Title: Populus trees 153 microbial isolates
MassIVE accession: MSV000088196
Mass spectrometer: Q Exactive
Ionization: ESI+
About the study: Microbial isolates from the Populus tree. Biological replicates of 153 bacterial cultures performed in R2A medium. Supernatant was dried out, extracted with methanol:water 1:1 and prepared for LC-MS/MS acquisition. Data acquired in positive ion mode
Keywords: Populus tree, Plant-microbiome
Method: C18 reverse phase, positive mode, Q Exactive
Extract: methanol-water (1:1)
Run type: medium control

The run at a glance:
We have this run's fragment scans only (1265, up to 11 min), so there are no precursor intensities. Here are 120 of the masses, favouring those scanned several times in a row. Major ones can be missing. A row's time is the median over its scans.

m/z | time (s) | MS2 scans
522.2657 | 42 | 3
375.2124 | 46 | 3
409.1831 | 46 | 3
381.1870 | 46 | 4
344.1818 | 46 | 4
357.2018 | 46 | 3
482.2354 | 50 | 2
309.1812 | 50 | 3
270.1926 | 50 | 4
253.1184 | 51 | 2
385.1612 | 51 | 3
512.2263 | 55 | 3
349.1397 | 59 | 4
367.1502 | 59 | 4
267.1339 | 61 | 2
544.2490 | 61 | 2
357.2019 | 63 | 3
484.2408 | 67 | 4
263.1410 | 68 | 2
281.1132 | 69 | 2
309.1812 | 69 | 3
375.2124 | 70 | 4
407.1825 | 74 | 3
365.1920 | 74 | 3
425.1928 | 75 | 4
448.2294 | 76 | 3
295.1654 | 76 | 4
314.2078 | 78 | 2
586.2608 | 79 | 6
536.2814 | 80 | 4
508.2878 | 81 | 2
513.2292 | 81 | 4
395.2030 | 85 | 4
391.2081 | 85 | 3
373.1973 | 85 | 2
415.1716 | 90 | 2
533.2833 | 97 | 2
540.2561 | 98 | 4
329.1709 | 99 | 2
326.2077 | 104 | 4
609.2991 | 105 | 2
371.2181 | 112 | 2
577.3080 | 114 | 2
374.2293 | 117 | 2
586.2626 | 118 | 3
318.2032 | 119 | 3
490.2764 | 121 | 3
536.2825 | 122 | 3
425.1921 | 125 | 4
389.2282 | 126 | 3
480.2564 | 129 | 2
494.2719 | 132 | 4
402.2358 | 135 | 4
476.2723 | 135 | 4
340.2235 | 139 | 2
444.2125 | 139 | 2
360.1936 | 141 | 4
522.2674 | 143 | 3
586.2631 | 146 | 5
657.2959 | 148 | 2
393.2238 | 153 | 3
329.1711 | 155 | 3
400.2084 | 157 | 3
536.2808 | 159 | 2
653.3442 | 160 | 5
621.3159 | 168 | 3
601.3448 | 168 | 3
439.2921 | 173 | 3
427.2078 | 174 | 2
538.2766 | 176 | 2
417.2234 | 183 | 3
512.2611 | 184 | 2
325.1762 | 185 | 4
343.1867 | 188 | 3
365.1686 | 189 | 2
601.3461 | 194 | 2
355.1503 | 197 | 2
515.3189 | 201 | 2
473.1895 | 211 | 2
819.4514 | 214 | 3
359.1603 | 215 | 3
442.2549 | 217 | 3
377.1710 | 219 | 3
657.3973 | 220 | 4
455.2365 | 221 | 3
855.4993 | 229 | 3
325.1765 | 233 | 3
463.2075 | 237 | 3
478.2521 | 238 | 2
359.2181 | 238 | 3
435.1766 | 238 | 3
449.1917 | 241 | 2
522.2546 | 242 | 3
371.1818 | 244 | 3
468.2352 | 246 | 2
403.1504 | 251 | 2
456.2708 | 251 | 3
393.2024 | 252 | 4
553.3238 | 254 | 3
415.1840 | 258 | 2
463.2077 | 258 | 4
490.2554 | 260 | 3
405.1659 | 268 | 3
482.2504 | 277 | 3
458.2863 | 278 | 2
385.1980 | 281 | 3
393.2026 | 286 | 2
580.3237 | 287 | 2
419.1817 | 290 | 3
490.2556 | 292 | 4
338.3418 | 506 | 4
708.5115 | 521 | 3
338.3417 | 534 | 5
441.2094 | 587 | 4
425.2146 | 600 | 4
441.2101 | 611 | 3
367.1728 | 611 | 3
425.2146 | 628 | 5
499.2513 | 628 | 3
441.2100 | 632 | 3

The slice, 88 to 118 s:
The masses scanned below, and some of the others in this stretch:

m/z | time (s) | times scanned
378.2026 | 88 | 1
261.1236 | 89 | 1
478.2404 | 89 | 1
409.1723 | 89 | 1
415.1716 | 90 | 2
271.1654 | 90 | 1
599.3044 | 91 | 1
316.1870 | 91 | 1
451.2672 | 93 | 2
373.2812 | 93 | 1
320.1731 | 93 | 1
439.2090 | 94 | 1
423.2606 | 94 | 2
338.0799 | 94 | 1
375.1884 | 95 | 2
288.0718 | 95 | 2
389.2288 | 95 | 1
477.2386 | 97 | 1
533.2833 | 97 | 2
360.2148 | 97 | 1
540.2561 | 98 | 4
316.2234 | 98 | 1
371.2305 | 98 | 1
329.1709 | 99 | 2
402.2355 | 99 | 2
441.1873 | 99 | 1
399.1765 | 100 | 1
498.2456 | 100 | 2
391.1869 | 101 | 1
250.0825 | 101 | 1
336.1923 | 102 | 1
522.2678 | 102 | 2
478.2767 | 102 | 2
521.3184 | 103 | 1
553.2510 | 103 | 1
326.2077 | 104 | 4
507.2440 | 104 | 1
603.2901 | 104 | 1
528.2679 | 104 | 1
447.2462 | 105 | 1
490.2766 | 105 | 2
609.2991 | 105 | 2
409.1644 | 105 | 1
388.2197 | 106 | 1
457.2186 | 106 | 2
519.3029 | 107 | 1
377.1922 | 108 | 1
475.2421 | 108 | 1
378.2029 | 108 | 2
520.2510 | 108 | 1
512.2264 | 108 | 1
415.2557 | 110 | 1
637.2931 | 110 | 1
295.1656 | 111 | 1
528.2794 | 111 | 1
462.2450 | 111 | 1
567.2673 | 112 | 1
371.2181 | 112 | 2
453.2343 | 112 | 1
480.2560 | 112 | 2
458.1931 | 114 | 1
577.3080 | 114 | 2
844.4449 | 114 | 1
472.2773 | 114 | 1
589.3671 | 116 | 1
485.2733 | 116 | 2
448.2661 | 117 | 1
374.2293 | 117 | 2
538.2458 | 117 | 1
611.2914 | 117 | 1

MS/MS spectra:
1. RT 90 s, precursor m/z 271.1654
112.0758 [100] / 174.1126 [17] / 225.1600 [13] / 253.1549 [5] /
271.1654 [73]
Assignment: Ion C13H23N2O4+, likely [M+H]+ of C13H22N2O4; structure open. Confidence 0.98. Class: Carboxylic acids and derivatives.
Annotated peaks:
  271.1654 = C13H23N2O4+ precursor
  253.1549 = C13H21N2O3+ (H2O lost)
  225.1600 = C12H21N2O2+ (CH2O2 lost)
  174.1126 = C8H16NO3+ (C5H7NO lost)
  112.0758 = C6H10NO+

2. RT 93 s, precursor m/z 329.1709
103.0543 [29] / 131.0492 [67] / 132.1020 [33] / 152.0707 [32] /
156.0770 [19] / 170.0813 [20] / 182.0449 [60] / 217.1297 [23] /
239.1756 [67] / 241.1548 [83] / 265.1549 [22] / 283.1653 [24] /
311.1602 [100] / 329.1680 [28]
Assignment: Ion C15H25N2O6+, likely [M+H]+ of C15H24N2O6; structure open. Confidence 0.82.
Annotated peaks:
  329.1680 = C15H25N2O6+ precursor
  311.1602 = C15H23N2O5+ (H2O lost)
  283.1653 = C14H23N2O4+ (CH2O2 lost)
  265.1549 = C14H21N2O3+ (CH2O2 + H2O lost)
  241.1548 = C12H21N2O3+ (C3H4O3 lost)
  239.1756 = C13H23N2O2+ (C2H2O4 lost)
  182.0449 = C8H8NO4+
  170.0813 = C8H12NO3+
  152.0707 = C8H10NO2+
  132.1020 = C6H14NO2+
  131.0492 = C9H7O+
  103.0543 = C8H7+

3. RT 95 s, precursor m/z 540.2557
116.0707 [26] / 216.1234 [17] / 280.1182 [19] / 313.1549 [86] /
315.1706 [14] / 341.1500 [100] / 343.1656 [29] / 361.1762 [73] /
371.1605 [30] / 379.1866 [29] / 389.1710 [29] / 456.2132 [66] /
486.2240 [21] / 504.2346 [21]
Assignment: Ion C25H38N3O10+, likely [M+H]+ of C25H37N3O10; structure open. Confidence 0.89. Class: Carboxylic acids and derivatives.
Annotated peaks:
  504.2346 = C25H34N3O8+ (2 H2O lost)
  486.2240 = C25H32N3O7+ (3 H2O lost)
  456.2132 = C24H30N3O6+
  389.1710 = C20H25N2O6+
  379.1866 = C19H27N2O6+
  361.1762 = C19H25N2O5+
  343.1656 = C19H23N2O4+
  315.1706 = C18H23N2O3+
  313.1549 = C18H21N2O3+
  280.1182 = C14H18NO5+
  216.1234 = C10H18NO4+
  116.0707 = C5H10NO2+

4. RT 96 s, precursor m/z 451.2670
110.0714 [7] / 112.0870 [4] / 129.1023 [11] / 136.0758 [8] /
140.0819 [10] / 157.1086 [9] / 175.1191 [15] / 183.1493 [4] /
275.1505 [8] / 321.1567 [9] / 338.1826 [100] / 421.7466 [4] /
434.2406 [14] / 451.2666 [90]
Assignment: Tentatively Arg-Tyr-Ile, CCC(C)C(NC(=O)C(Cc1ccc(O)cc1)NC(=O)C(N)CCCN=C(N)N)C(=O)O or a related isomer (C21H34N6O5, [M+H]+). Confidence 0.52. Class: Polypeptides.
Ranked candidates for C21H34N6O5 [M+H]+:
  Arg-Tyr-Ile, CCC(C)C(NC(=O)C(Cc1ccc(O)cc1)NC(=O)C(N)CCCN=C(N)N)C(=O)O (0.05)
  Arg-Tyr-Leu, CC(C)CC(NC(=O)C(Cc1ccc(O)cc1)NC(=O)C(N)CCCN=C(N)N)C(=O)O (0.05)
  none of these (0.90)
Annotated peaks:
  451.2666 = C21H35N6O5+ precursor
  434.2406 = C21H32N5O5+ (NH3 lost)
  338.1826 = C15H24N5O4+
  321.1567 = C15H21N4O4+
  275.1505 = C14H19N4O2+
  183.1493 = C10H19N2O+
  175.1191 = C6H15N4O2+
  157.1086 = C6H13N4O+
  140.0819 = C6H10N3O+
  136.0758 = C8H10NO+
  112.0870 = C5H10N3+
  110.0714 = C5H8N3+

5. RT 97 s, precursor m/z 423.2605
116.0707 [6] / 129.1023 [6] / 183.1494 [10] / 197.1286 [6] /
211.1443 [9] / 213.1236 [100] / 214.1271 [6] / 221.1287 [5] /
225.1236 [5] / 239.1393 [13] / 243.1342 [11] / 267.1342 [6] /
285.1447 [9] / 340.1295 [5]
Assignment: Ion C21H35N4O5+, likely [M+H]+ of C21H34N4O5; structure open. Confidence 1.00. Class: Polypeptides.
Annotated peaks:
  285.1447 = C13H21N2O5+
  267.1342 = C13H19N2O4+
  243.1342 = C11H19N2O4+
  239.1393 = C12H19N2O3+
  225.1236 = C11H17N2O3+
  221.1287 = C12H17N2O2+
  213.1236 = C10H17N2O3+
  211.1443 = C11H19N2O2+
  197.1286 = C10H17N2O2+
  183.1494 = C10H19N2O+
  116.0707 = C5H10NO2+

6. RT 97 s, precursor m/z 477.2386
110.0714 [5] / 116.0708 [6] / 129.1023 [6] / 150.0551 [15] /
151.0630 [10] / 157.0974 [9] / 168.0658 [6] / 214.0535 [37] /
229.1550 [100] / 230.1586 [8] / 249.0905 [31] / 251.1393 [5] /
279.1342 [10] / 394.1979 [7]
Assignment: Ion C20H37N4O7S+, likely [M+H]+ of C20H36N4O7S; structure open. Confidence 0.90. Class: Polypeptides.
Ranked candidates for C20H36N4O7S [M+H]+:
  CCC(C)C(NC(=O)C1CCCN1C(=O)C(CCS(C)=O)NC(=O)C(N)C(C)O)C(=O)O (in silico) (0.08)
  CC(C)CC(NC(=O)C1CCCN1C(=O)C(CCS(C)=O)NC(=O)C(N)C(C)O)C(=O)O (in silico) (0.03)
  none of these (0.89)
Annotated peaks:
  394.1979 = C19H28N3O6+
  279.1342 = C14H19N2O4+
  251.1393 = C13H19N2O3+
  229.1550 = C11H21N2O3+
  214.0535 = C9H12NO3S+
  168.0658 = C8H10NO3+
  157.0974 = C7H13N2O2+
  150.0551 = C8H8NO2+
  116.0708 = C5H10NO2+
  110.0714 = C5H8N3+

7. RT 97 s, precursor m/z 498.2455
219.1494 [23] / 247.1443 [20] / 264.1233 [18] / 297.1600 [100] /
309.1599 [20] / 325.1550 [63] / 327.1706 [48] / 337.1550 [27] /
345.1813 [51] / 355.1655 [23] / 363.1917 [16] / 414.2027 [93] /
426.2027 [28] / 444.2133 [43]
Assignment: Precursor loses 3 H2O to 444.2133. Formula: undetermined. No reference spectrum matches.

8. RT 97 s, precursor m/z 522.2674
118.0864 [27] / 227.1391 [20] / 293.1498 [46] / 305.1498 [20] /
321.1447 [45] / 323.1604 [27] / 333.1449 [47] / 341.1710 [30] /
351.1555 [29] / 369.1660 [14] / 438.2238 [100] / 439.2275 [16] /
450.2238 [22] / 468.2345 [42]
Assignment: Precursor loses 3 H2O to 468.2345. Small ions: 118.0864 C5H12NO2+. Formula: undetermined. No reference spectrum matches.

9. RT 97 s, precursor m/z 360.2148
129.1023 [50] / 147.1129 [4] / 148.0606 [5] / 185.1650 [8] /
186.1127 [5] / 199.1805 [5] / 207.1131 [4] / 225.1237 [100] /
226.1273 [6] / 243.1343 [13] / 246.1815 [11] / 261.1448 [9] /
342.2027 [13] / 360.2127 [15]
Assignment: Ion C16H30N3O6+, likely [M+H]+ of C16H29N3O6; structure open. Confidence 0.99.
Annotated peaks:
  360.2127 = C16H30N3O6+ precursor
  342.2027 = C16H28N3O5+ (H2O lost)
  261.1448 = C11H21N2O5+ (C5H9NO lost)
  246.1815 = C11H24N3O3+
  243.1343 = C11H19N2O4+
  225.1237 = C11H17N2O3+
  199.1805 = C11H23N2O+
  186.1127 = C9H16NO3+
  185.1650 = C10H21N2O+
  148.0606 = C5H10NO4+
  147.1129 = C6H15N2O2+

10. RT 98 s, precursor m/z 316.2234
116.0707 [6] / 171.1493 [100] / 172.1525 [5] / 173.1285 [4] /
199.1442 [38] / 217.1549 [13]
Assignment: Likely CC(C)C(N)C(=O)NC(C(=O)NC(C(=O)O)C(C)C)C(C)C or a close isomer (C15H29N3O4, [M+H]+). Confidence 0.71.
Annotated peaks:
  217.1549 = C10H21N2O3+ (C5H9NO lost)
  199.1442 = C10H19N2O2+
  173.1285 = C8H17N2O2+
  171.1493 = C9H19N2O+
  116.0707 = C5H10NO2+

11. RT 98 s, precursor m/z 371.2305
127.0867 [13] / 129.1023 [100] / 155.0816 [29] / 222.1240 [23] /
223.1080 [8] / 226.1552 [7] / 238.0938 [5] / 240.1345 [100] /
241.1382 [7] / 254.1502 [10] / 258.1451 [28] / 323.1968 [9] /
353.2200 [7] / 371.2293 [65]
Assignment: The ion is C17H31N4O5+. Confidence 1.00.
Annotated peaks:
  371.2293 = C17H31N4O5+ precursor
  353.2200 = C17H29N4O4+ (H2O lost)
  258.1451 = C11H20N3O4+
  254.1502 = C12H20N3O3+
  240.1345 = C11H18N3O3+
  226.1552 = C11H20N3O2+
  223.1080 = C11H15N2O3+
  222.1240 = C11H16N3O2+
  155.0816 = C7H11N2O2+
  127.0867 = C6H11N2O+

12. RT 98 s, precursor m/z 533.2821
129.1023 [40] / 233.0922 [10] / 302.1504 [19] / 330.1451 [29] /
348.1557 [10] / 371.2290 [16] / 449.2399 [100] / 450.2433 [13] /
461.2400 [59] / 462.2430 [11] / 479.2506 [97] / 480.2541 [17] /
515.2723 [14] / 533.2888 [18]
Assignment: Precursor loses H2O to 515.2723, 3 H2O to 479.2506, C6H10O5 to 371.2290. Formula: undetermined. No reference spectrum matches.

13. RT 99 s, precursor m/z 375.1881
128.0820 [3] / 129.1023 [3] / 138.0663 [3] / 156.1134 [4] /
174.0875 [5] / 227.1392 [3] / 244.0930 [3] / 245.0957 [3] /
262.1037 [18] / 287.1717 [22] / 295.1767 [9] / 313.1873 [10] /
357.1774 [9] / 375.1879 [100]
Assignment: Best ion formula, uncertain: C15H27N4O7+. Confidence 0.64.
Annotated peaks:
  375.1879 = C15H27N4O7+ precursor
  357.1774 = C15H25N4O6+ (H2O lost)
  313.1873 = C14H25N4O4+ (CH2O3 lost)
  295.1767 = C14H23N4O3+ (CH4O4 lost)
  287.1717 = C12H23N4O4+ (C3H4O3 lost)
  262.1037 = C9H16N3O6+
  244.0930 = C9H14N3O5+
  227.1392 = C11H19N2O3+
  174.0875 = C6H12N3O3+
  156.1134 = C7H14N3O+
  138.0663 = C6H8N3O+
  128.0820 = C5H10N3O+

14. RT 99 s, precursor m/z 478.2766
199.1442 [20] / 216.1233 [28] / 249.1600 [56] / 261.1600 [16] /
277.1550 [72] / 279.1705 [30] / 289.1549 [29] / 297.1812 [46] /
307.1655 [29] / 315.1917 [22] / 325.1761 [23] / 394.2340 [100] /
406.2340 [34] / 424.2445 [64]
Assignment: Ion C21H40N3O9+, likely [M+H]+ of C21H39N3O9; structure open. Confidence 0.72.
Ranked candidates for C21H39N3O9 [M+H]+:
  CC(C)C(NC(=O)C(NC(=O)C(NCC(=O)C(O)C(O)C(O)CO)C(C)C)C(C)C)C(=O)O (in silico) (0.12)
  none of these (0.88)
Annotated peaks:
  424.2445 = C21H34N3O6+ (3 H2O lost)
  406.2340 = C21H32N3O5+
  394.2340 = C20H32N3O5+
  315.1917 = C15H27N2O5+
  297.1812 = C15H25N2O4+
  261.1600 = C15H21N2O2+
  249.1600 = C14H21N2O2+
  216.1233 = C10H18NO4+
  199.1442 = C10H19N2O2+

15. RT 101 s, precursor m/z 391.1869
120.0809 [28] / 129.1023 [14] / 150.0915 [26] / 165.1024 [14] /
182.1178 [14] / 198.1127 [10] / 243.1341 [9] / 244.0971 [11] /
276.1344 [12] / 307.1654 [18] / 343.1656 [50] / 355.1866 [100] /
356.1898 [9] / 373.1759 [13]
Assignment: Best ion formula, uncertain: C20H27N2O6+. Confidence 0.67.
Annotated peaks:
  373.1759 = C20H25N2O5+ (H2O lost)
  343.1656 = C19H23N2O4+ (CH4O2 lost)
  307.1654 = C16H23N2O4+ (C4H4O2 lost)
  244.0971 = C14H14NO3+
  243.1341 = C11H19N2O4+
  198.1127 = C10H16NO3+
  182.1178 = C10H16NO2+
  165.1024 = C9H13N2O+
  150.0915 = C9H12NO+

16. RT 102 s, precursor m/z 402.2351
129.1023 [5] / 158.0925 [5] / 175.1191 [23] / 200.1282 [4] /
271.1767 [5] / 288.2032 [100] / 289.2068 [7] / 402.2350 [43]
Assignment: Ion C17H32N5O6+, likely [M+H]+ of C17H31N5O6; structure open. A better scan would help confirm this. Confidence 0.78.
Annotated peaks:
  402.2350 = C17H32N5O6+ precursor
  288.2032 = C12H26N5O3+
  271.1767 = C12H23N4O3+
  200.1282 = C10H18NO3+
  175.1191 = C6H15N4O2+
  158.0925 = C6H12N3O2+

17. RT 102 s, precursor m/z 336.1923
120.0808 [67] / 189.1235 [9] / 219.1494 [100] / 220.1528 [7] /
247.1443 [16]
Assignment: Tentatively Phe-Val-Ala, CC(NC(=O)C(NC(=O)C(N)Cc1ccccc1)C(C)C)C(=O)O or a related isomer (C17H25N3O4, [M+H]+). Confidence 0.51.
Ranked candidates for C17H25N3O4 [M+H]+:
  Phe-Val-Ala, CC(NC(=O)C(NC(=O)C(N)Cc1ccccc1)C(C)C)C(=O)O (0.35)
  none of these (0.65)
Annotated peaks:
  247.1443 = C14H19N2O2+ (C3H7NO2 lost)
  219.1494 = C13H19N2O+
  189.1235 = C8H17N2O3+

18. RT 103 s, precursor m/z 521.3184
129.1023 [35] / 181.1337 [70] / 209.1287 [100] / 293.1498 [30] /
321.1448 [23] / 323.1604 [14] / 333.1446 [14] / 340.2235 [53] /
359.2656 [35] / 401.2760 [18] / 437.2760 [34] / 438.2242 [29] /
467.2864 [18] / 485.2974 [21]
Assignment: Best ion formula, uncertain: C23H45N4O9+. A better scan would help confirm this. Confidence 0.76.
Annotated peaks:
  485.2974 = C23H41N4O7+ (2 H2O lost)
  467.2864 = C23H39N4O6+ (3 H2O lost)
  401.2760 = C19H37N4O5+
  359.2656 = C17H35N4O4+
  340.2235 = C17H30N3O4+
  209.1287 = C11H17N2O2+
  181.1337 = C10H17N2O+

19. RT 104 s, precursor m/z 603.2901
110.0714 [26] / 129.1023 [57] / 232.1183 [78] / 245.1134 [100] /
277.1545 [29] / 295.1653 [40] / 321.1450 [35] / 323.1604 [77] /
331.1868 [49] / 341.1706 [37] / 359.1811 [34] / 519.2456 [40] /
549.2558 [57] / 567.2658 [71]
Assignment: Small ions: 110.0714 C5H8N3+. Possible markers: 110.0714 (histidine immonium). Formula: undetermined. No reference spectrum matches.

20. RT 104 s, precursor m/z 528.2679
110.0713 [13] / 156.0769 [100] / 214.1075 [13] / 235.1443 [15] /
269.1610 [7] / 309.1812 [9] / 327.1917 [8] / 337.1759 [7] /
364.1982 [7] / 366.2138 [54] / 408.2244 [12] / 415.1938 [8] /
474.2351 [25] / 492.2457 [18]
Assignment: Ion C23H38N5O9+, likely [M+H]+ of C23H37N5O9; structure open. Confidence 0.80.
Annotated peaks:
  492.2457 = C23H34N5O7+ (2 H2O lost)
  474.2351 = C23H32N5O6+ (3 H2O lost)
  366.2138 = C17H28N5O4+
  337.1759 = C17H25N2O5+
  327.1917 = C16H27N2O5+
  309.1812 = C16H25N2O4+
  269.1610 = C12H21N4O3+
  235.1443 = C13H19N2O2+
  214.1075 = C10H16NO4+
  156.0769 = C6H10N3O2+
  110.0713 = C5H8N3+

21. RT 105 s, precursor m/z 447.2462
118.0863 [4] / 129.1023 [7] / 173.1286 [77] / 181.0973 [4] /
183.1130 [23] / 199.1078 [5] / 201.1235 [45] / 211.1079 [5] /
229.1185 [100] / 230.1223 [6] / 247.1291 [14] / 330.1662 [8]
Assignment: Small ions: 173.1286 C8H17N2O2+. Formula: undetermined. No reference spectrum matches.

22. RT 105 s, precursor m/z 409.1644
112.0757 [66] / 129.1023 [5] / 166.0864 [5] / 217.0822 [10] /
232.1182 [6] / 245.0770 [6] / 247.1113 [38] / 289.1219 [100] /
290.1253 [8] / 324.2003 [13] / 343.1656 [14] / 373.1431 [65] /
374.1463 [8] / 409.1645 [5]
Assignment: Best ion formula, uncertain: C16H29N2O8S+. Confidence 0.64.
Annotated peaks:
  409.1645 = C16H29N2O8S+ precursor
  373.1431 = C16H25N2O6S+ (2 H2O lost)
  289.1219 = C12H21N2O4S+
  247.1113 = C10H19N2O3S+
  245.0770 = C9H13N2O6+
  232.1182 = C10H18NO5+
  217.0822 = C8H13N2O5+
  166.0864 = C9H12NO2+
  112.0757 = C6H10NO+

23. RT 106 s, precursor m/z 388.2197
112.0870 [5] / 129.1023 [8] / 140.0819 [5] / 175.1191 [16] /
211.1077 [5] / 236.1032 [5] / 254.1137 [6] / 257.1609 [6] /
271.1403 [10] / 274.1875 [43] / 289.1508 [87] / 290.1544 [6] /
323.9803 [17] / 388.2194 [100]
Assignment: Ion C16H30N5O6+, likely [M+H]+ of C16H29N5O6; structure open. Confidence 0.80.
Annotated peaks:
  388.2194 = C16H30N5O6+ precursor
  289.1508 = C11H21N4O5+ (C5H9NO lost)
  274.1875 = C11H24N5O3+
  271.1403 = C11H19N4O4+
  257.1609 = C11H21N4O3+
  254.1137 = C11H16N3O4+
  211.1077 = C10H15N2O3+
  175.1191 = C6H15N4O2+
  140.0819 = C6H10N3O+
  112.0870 = C5H10N3+

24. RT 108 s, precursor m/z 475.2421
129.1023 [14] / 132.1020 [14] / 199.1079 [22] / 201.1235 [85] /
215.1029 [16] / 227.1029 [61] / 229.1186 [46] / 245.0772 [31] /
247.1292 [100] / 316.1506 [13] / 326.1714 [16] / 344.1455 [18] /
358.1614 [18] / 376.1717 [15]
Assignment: Best ion formula, uncertain: C20H35N4O9+. A better scan would help confirm this. Confidence 0.50.
Annotated peaks:
  376.1717 = C15H26N3O8+ (C5H9NO lost)
  358.1614 = C15H24N3O7+
  344.1455 = C14H22N3O7+
  326.1714 = C15H24N3O5+
  316.1506 = C13H22N3O6+
  247.1292 = C10H19N2O5+
  245.0772 = C9H13N2O6+
  229.1186 = C10H17N2O4+
  227.1029 = C10H15N2O4+
  215.1029 = C9H15N2O4+
  201.1235 = C9H17N2O3+
  199.1079 = C9H15N2O3+
  132.1020 = C6H14NO2+

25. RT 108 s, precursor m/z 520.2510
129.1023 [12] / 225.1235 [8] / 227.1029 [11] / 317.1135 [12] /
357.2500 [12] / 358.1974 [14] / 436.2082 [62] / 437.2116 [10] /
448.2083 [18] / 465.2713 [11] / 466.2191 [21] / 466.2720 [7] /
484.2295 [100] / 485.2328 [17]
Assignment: Best ion formula, uncertain: C22H38N3O11+. Confidence 0.64.
Annotated peaks:
  484.2295 = C22H34N3O9+ (2 H2O lost)
  466.2191 = C22H32N3O8+ (3 H2O lost)
  448.2083 = C22H30N3O7+
  436.2082 = C21H30N3O7+
  358.1974 = C16H28N3O6+
  227.1029 = C10H15N2O4+
  225.1235 = C11H17N2O3+

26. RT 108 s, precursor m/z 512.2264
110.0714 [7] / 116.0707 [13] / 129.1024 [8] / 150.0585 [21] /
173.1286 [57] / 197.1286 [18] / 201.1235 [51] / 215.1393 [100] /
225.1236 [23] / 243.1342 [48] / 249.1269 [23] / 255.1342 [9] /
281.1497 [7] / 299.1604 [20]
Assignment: Ion C20H38N3O10S+, likely [M+H]+ of C20H37N3O10S; structure open. Confidence 0.87.
Annotated peaks:
  299.1604 = C14H23N2O5+
  281.1497 = C14H21N2O4+
  255.1342 = C12H19N2O4+
  243.1342 = C11H19N2O4+
  225.1236 = C11H17N2O3+
  215.1393 = C10H19N2O3+
  201.1235 = C9H17N2O3+
  197.1286 = C10H17N2O2+
  173.1286 = C8H17N2O2+
  150.0585 = C5H12NO2S+
  116.0707 = C5H10NO2+
  110.0714 = C5H8N3+

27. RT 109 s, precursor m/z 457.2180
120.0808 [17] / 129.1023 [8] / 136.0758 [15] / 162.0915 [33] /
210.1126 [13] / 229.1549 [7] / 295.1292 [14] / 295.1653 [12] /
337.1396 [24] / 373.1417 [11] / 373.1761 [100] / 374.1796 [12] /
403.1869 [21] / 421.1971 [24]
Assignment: Best ion formula, uncertain: C21H33N2O9+. A better scan would help confirm this. Confidence 0.55.
Annotated peaks:
  421.1971 = C21H29N2O7+ (2 H2O lost)
  403.1869 = C21H27N2O6+ (3 H2O lost)
  373.1761 = C20H25N2O5+
  337.1396 = C16H21N2O6+
  295.1653 = C15H23N2O4+
  295.1292 = C14H19N2O5+
  229.1549 = C11H21N2O3+
  210.1126 = C11H16NO3+
  162.0915 = C10H12NO+
  136.0758 = C8H10NO+

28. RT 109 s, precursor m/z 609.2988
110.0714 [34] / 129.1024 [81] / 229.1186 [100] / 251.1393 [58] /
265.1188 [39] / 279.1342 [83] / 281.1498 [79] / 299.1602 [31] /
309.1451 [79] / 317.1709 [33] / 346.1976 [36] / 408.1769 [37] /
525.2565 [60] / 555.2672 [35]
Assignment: Precursor loses 3 H2O to 555.2672. Small ions: 110.0714 C5H8N3+. Possible markers: 110.0714 (histidine immonium). Formula: undetermined. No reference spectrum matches.

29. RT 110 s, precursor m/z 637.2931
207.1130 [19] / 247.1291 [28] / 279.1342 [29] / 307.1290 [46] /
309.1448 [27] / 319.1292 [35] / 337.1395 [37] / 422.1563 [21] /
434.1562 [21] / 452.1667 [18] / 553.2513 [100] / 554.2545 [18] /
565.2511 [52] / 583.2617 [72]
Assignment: Precursor loses 3 H2O to 583.2617. Formula: undetermined. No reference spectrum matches.

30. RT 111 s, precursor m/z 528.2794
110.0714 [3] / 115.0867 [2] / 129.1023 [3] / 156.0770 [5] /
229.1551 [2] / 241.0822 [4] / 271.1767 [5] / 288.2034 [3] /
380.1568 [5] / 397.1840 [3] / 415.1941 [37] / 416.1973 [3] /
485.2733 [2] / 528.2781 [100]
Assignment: Best ion formula, uncertain: C25H39N5NaO6+. Confidence 0.53.
Annotated peaks:
  528.2781 = C25H39N5NaO6+ precursor
  485.2733 = C24H38N4NaO5+ (HNCO lost)
  415.1941 = C19H28N4NaO5+
  397.1840 = C19H26N4NaO4+
  380.1568 = C16H22N5O6+
  288.2034 = C12H26N5O3+
  271.1767 = C12H23N4O3+
  241.0822 = C10H13N2O5+
  229.1551 = C11H21N2O3+
  156.0770 = C6H10N3O2+
  115.0867 = C5H11N2O+
  110.0714 = C5H8N3+

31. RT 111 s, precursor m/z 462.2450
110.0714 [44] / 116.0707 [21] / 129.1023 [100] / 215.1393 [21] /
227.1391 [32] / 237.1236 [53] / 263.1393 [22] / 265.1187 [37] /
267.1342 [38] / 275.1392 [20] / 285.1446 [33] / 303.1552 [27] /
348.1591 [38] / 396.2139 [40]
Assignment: Best ion formula, uncertain: C20H36N3O9+. Another ion of the same compound would help confirm this. Confidence 0.56.
Annotated peaks:
  396.2139 = C19H30N3O6+
  303.1552 = C13H23N2O6+
  285.1446 = C13H21N2O5+
  267.1342 = C13H19N2O4+
  237.1236 = C12H17N2O3+
  227.1391 = C11H19N2O3+
  215.1393 = C10H19N2O3+
  116.0707 = C5H10NO2+
  110.0714 = C5H8N3+

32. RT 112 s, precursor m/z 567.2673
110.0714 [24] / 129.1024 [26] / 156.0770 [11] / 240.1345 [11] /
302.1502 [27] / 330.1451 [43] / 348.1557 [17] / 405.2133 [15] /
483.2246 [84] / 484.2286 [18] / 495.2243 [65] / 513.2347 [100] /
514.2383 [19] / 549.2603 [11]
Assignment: Precursor loses 3 H2O to 513.2347, C6H10O5 to 405.2133. Small ions: 156.0770 C6H10N3O2+, 110.0714 C5H8N3+. Possible markers: 110.0714 (histidine immonium). Formula: undetermined. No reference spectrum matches.

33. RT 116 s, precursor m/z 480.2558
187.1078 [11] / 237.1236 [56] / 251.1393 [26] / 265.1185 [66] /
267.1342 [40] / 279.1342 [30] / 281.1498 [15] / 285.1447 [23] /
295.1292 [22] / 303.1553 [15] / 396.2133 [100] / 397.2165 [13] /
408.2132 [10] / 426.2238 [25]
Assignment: Precursor loses 3 H2O to 426.2238. Formula: undetermined. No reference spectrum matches.

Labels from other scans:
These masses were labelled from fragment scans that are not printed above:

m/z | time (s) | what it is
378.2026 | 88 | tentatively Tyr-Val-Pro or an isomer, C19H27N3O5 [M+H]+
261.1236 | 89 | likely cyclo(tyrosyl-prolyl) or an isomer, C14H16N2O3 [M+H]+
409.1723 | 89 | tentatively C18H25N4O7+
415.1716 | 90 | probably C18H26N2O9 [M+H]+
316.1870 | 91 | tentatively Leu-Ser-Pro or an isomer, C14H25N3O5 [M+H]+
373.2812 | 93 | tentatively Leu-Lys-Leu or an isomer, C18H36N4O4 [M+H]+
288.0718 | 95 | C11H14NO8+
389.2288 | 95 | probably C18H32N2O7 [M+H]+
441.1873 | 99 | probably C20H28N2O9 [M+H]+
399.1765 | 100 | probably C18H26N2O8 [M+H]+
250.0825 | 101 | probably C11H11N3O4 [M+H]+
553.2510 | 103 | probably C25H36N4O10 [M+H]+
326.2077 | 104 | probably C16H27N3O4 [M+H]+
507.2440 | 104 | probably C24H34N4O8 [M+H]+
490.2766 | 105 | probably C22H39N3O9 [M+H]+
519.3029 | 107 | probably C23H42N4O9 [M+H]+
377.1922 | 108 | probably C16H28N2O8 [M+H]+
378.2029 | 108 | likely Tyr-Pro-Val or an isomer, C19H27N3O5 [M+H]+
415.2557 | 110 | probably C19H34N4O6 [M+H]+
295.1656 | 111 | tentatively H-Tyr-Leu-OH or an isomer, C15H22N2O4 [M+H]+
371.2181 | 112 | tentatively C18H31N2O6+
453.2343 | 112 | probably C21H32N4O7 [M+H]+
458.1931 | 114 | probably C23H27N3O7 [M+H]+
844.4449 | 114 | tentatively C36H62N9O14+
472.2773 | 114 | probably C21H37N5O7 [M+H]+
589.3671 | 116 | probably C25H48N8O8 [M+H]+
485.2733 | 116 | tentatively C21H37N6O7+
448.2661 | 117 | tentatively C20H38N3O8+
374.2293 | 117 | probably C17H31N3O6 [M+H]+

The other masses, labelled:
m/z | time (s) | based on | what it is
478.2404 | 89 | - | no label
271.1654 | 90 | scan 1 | probably C13H22N2O4 [M+H]+
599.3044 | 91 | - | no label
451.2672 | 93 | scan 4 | tentatively Arg-Tyr-Ile or an isomer, C21H34N6O5 [M+H]+
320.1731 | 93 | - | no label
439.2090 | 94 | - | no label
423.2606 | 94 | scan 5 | probably C21H34N4O5 [M+H]+
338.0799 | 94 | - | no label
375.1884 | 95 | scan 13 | tentatively C15H27N4O7+
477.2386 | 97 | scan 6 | probably C20H36N4O7S [M+H]+
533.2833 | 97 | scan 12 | no label
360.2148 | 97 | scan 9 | probably C16H29N3O6 [M+H]+
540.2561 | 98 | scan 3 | probably C25H37N3O10 [M+H]+
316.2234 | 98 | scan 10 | likely CC(C)C(N)C(=O)NC(C(=O)NC(C(=O)O)C(C)C)C(C)C or an isomer, C15H29N3O4 [M+H]+
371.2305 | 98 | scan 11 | C17H31N4O5+
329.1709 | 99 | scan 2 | probably C15H24N2O6 [M+H]+
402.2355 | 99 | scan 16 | probably C17H31N5O6 [M+H]+
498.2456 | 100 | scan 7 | no label
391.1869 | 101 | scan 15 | tentatively C20H27N2O6+
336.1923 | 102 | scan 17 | tentatively Phe-Val-Ala or an isomer, C17H25N3O4 [M+H]+
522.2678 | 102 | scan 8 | no label
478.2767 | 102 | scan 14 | probably C21H39N3O9 [M+H]+
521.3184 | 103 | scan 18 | tentatively C23H45N4O9+
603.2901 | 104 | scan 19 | no label
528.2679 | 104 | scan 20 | probably C23H37N5O9 [M+H]+
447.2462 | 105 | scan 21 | no label
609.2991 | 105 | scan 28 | no label
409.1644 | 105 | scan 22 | tentatively C16H29N2O8S+
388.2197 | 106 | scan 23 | probably C16H29N5O6 [M+H]+
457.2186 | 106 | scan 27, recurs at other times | tentatively C21H33N2O9+ (perhaps background, or a peak's tail)
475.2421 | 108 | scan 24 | tentatively C20H35N4O9+
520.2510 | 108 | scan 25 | tentatively C22H38N3O11+
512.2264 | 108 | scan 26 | probably C20H37N3O10S [M+H]+
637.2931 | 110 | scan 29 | no label
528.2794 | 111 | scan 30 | tentatively C25H39N5NaO6+
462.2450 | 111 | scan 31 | tentatively C20H36N3O9+
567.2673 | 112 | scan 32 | no label
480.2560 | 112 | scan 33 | no label
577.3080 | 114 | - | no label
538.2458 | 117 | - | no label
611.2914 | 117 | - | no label